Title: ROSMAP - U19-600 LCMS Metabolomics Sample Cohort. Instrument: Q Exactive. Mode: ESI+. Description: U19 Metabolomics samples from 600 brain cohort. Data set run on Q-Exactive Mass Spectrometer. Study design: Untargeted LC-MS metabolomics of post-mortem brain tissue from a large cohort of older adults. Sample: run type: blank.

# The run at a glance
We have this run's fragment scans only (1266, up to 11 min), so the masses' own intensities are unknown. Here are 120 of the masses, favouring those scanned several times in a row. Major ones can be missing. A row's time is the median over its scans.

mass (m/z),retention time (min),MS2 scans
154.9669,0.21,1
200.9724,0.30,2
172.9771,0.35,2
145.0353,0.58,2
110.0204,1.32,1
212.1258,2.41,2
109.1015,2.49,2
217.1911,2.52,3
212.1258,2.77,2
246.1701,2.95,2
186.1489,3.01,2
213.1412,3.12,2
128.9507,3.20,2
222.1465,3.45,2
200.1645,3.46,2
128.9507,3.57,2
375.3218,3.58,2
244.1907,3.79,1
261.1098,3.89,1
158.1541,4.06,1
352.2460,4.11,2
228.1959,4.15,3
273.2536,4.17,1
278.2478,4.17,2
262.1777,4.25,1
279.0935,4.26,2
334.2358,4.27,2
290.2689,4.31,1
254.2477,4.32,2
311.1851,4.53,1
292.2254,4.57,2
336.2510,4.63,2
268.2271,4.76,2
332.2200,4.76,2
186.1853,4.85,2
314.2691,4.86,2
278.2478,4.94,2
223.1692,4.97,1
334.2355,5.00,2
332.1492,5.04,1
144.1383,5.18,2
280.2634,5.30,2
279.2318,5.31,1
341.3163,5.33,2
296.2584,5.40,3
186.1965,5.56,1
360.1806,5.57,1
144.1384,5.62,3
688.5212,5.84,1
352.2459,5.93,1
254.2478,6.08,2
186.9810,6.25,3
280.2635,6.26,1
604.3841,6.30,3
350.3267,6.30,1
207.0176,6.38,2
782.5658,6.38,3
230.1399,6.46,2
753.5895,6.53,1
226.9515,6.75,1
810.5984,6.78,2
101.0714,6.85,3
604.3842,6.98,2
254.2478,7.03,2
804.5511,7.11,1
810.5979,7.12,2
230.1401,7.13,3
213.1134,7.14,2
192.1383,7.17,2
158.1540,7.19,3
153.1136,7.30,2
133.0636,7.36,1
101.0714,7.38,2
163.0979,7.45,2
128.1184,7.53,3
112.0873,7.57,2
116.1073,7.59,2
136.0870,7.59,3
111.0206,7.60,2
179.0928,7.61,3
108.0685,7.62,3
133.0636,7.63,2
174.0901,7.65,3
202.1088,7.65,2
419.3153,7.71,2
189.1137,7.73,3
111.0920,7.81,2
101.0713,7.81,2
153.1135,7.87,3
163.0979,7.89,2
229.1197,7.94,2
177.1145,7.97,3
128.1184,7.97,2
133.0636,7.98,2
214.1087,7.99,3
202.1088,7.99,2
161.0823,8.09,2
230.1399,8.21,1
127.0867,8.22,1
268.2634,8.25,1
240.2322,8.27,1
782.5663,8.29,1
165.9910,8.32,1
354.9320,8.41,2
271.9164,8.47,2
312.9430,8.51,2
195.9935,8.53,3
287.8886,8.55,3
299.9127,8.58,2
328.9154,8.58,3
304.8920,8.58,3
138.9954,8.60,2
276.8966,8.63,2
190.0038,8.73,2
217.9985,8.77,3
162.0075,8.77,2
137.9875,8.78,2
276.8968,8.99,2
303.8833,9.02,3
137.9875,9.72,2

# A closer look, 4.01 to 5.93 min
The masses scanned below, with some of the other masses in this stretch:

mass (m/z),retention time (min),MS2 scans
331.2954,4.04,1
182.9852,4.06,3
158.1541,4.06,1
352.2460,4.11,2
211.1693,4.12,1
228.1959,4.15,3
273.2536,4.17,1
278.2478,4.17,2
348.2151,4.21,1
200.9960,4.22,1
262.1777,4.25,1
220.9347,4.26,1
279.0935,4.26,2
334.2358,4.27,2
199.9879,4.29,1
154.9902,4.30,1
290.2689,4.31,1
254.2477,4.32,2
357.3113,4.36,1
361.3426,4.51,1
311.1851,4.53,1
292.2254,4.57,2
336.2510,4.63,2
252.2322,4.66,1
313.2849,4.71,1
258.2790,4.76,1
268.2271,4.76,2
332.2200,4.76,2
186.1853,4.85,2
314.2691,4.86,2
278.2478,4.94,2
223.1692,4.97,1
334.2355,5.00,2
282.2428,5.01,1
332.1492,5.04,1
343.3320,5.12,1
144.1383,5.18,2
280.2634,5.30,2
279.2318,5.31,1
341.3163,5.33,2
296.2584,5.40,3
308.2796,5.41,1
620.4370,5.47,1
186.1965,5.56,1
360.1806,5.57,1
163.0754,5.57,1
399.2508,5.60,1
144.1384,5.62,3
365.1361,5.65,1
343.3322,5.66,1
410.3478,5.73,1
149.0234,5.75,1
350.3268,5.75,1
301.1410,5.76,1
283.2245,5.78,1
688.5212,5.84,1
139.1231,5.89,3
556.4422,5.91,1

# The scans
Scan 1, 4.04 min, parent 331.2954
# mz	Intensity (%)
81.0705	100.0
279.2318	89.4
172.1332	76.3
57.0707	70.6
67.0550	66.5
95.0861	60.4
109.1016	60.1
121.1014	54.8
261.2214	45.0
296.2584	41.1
Ion formula C18H39N2O3+; adduct and structure open. Another ion of the same compound would help confirm this.
Peak formulas, by exact mass:
  m/z 296.2584 C18H34NO2+
  m/z 172.1332 C9H18NO2+
  m/z 121.1014 C9H13+
  m/z 109.1016 C8H13+
  m/z 95.0861 C7H11+
  m/z 81.0705 C6H9+
  m/z 67.0550 C5H7+
  m/z 57.0707 C4H9+

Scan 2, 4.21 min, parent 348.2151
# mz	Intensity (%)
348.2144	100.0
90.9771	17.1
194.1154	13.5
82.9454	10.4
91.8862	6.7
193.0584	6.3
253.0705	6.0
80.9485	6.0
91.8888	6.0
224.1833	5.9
Ion formula probably C18H31NNaO4+. A better scan would help confirm this.

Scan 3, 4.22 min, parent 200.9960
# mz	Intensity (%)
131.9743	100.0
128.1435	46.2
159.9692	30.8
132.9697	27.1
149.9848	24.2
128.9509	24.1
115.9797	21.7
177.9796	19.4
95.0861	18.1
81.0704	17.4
Likely inorganic or metal-containing ion.

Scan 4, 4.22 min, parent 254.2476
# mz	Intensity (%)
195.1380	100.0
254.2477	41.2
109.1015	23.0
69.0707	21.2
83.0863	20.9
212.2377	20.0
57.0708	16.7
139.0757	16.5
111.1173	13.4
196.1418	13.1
Ion formula C16H32NO+; adduct and structure open.

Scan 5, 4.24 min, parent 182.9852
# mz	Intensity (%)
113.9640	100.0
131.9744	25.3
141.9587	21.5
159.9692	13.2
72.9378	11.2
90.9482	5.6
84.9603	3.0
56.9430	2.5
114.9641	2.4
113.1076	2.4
Likely inorganic or metal-containing ion.

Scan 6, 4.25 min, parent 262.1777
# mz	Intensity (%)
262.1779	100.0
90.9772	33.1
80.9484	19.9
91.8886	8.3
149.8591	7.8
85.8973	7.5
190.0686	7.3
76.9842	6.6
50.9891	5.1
Ion formula C14H25NNaO2+; adduct and structure open. Another ion of the same compound would help confirm this.

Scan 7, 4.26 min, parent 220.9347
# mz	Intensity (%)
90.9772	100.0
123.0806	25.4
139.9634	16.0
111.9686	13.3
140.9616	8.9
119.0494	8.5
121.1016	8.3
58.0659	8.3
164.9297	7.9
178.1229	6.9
Likely inorganic or metal-containing ion.

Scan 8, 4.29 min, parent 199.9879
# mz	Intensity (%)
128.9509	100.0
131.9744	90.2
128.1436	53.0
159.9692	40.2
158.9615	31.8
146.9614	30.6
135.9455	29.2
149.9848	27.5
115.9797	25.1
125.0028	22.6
Likely inorganic or metal-containing ion.

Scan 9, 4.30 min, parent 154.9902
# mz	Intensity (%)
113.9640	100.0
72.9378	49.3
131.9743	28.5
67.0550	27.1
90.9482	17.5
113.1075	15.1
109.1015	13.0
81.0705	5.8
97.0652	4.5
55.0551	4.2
Reads as iron adduct ion (FeC4H7N2O+).

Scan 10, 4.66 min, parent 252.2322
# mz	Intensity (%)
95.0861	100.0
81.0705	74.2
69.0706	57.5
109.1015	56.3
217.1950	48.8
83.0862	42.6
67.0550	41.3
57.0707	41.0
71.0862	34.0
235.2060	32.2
Ion formula C16H30NO+; adduct and structure open.
Peak formulas, by exact mass:
  m/z 235.2060 C16H27O+
  m/z 217.1950 C16H25+
  m/z 109.1015 C8H13+
  m/z 95.0861 C7H11+
  m/z 83.0862 C6H11+
  m/z 81.0705 C6H9+
  m/z 71.0862 C5H11+
  m/z 69.0706 C5H9+
  m/z 67.0550 C5H7+
  m/z 57.0707 C4H9+

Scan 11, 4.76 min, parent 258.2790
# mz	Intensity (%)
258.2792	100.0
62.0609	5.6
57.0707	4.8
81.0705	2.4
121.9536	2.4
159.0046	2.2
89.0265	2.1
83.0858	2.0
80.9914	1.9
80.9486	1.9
Ion formula C16H36NO+; adduct and structure open.
Peak formulas, by exact mass:
  m/z 258.2792 precursor
  m/z 83.0858 C6H11+
  m/z 81.0705 C6H9+
  m/z 62.0609 C2H8NO+
  m/z 57.0707 C4H9+

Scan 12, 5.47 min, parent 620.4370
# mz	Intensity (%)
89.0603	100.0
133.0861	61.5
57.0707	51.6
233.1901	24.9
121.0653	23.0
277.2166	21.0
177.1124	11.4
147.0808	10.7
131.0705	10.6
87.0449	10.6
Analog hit: Nonoxynol-9 | CCCCCCCCCc1ccc(OCCOCCOCCOCCOCCOCCOCCOCCOCCO)cc1 | [M+NH4]+ | delta -14.0157 | -CH2. Ion C32H62NO10+, neutral C32H58O10. The link is tentative.
Peak formulas, by exact mass:
  m/z 277.2166 C18H29O2+
  m/z 233.1901 C16H25O+
  m/z 177.1124 C8H17O4+
  m/z 147.0808 C10H11O+
  m/z 133.0861 C6H13O3+
  m/z 131.0705 C6H11O3+
  m/z 121.0653 C8H9O+
  m/z 89.0603 C4H9O2+
  m/z 87.0449 C4H7O2+
  m/z 57.0707 C4H9+

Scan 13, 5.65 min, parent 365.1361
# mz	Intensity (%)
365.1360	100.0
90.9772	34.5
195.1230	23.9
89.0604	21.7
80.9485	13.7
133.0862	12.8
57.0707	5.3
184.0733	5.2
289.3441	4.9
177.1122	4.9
Ion formula probably C20H22NaO5+. Another ion of the same compound would help confirm this.

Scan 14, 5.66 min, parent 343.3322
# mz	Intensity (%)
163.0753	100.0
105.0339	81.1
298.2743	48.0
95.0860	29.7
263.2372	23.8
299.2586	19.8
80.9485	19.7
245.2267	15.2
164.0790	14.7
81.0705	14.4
Ion formula probably C20H43N2O2+. This spectrum alone may not be enough to confirm it.

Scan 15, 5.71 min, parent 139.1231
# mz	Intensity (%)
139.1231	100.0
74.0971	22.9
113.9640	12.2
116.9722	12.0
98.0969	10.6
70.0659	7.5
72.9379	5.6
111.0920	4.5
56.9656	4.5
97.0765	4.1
Ion formula probably C8H15N2+. This spectrum alone may not be enough to confirm it.
Peak formulas, by exact mass:
  m/z 139.1231 precursor
  m/z 111.0920 C6H11N2+
  m/z 98.0969 C6H12N+
  m/z 97.0765 C5H9N2+
  m/z 74.0971 C4H12N+
  m/z 70.0659 C4H8N+

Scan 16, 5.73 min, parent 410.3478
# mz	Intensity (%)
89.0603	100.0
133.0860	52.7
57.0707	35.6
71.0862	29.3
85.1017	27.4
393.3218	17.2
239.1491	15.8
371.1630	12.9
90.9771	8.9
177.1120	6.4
[M+NH4]+ of C21H44O6; a weak lead is 2-[2-[2-[2-(2-undecoxyethoxy)ethoxy]ethoxy]ethoxy]ethanol, CCCCCCCCCCCOCCOCCOCCOCCOCCO or something close to it.
Peak formulas, by exact mass:
  m/z 393.3218 C21H45O6+
  m/z 239.1491 C10H23O6+
  m/z 85.1017 C6H13+
  m/z 71.0862 C5H11+
  m/z 57.0707 C4H9+

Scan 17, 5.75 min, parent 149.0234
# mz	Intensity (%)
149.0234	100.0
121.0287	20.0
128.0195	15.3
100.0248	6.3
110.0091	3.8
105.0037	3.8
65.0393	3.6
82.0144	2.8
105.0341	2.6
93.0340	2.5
Ion formula C8H5O3+; adduct and structure open. Possibly formed in the source.

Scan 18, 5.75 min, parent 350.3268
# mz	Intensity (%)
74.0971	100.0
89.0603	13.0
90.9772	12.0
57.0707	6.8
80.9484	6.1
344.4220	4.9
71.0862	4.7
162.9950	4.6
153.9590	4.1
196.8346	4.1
Ion formula probably C19H44NO4+. Likely class: Organooxygen compounds. A better scan would help confirm this.
Peak formulas, by exact mass:
  m/z 71.0862 C5H11+
  m/z 57.0707 C4H9+

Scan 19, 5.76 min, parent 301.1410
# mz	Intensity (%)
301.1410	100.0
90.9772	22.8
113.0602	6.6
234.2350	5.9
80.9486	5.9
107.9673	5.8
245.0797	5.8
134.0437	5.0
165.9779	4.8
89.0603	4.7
Ion formula probably C16H22NaO4+.

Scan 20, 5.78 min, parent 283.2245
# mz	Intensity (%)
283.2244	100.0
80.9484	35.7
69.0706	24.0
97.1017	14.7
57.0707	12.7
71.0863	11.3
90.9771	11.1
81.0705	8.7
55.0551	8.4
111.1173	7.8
Ion formula probably C15H32NaO3+. Another ion of the same compound would help confirm this.
Peak formulas, by exact mass:
  m/z 283.2244 precursor
  m/z 111.1173 C8H15+
  m/z 97.1017 C7H13+
  m/z 81.0705 C6H9+
  m/z 71.0863 C5H11+
  m/z 69.0706 C5H9+
  m/z 57.0707 C4H9+
  m/z 55.0551 C4H7+

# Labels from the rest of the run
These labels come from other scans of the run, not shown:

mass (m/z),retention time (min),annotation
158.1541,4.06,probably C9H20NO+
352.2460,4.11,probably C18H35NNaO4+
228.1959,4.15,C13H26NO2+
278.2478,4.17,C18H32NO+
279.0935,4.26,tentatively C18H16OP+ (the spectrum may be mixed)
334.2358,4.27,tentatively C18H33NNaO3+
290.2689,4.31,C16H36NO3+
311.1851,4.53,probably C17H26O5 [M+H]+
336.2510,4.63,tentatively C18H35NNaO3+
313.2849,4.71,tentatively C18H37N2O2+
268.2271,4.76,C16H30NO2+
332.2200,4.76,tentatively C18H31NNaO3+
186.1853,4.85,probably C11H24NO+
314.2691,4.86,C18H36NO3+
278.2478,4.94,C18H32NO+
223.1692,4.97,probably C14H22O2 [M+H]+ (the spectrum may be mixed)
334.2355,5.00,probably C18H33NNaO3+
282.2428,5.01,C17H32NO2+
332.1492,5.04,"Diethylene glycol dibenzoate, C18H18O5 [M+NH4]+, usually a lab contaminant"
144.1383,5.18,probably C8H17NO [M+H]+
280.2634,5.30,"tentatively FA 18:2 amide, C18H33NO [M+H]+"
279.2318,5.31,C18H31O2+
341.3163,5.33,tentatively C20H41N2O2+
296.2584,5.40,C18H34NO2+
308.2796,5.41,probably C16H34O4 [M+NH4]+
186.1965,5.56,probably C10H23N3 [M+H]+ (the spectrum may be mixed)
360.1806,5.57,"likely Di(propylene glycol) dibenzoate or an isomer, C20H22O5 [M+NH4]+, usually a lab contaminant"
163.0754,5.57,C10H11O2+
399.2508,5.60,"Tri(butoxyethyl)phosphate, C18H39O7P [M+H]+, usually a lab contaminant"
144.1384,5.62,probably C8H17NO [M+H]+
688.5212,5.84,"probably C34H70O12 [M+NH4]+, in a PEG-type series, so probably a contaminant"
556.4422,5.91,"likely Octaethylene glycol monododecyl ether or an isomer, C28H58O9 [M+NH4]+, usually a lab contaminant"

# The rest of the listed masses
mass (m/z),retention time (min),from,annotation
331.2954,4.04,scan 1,probably C18H39N2O3+
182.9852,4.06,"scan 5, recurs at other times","probably an inorganic or metal-containing ion (perhaps background, or a peak's tail)"
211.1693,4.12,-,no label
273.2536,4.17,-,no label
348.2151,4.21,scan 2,tentatively C18H31NNaO4+
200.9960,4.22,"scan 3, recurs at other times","probably an inorganic or metal-containing ion (perhaps background, or a peak's tail)"
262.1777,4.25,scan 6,probably C14H25NNaO2+
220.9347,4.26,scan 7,probably an inorganic or metal-containing ion
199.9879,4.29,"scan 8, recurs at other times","probably an inorganic or metal-containing ion (perhaps background, or a peak's tail)"
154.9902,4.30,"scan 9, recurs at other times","probably an iron adduct ion (perhaps background, or a peak's tail)"
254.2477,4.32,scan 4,probably C16H32NO+
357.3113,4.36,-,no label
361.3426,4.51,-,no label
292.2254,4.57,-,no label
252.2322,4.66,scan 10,C16H30NO+
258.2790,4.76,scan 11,C16H36NO+
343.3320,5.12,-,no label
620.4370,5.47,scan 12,probably C32H58O10 [M+NH4]+
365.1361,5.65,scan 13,tentatively C20H22NaO5+
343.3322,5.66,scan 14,tentatively C20H43N2O2+
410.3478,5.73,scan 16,"tentatively 2-[2-[2-[2-(2-undecoxyethoxy)ethoxy]ethoxy]ethoxy]ethanol or an isomer, C21H44O6 [M+NH4]+, usually a lab contaminant"
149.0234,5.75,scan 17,probably C8H5O3+
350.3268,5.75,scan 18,tentatively C19H44NO4+
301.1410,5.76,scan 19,tentatively C16H22NaO4+
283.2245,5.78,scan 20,tentatively C15H32NaO3+
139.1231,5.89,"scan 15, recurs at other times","tentatively C8H15N2+ (perhaps background, or a peak's tail)"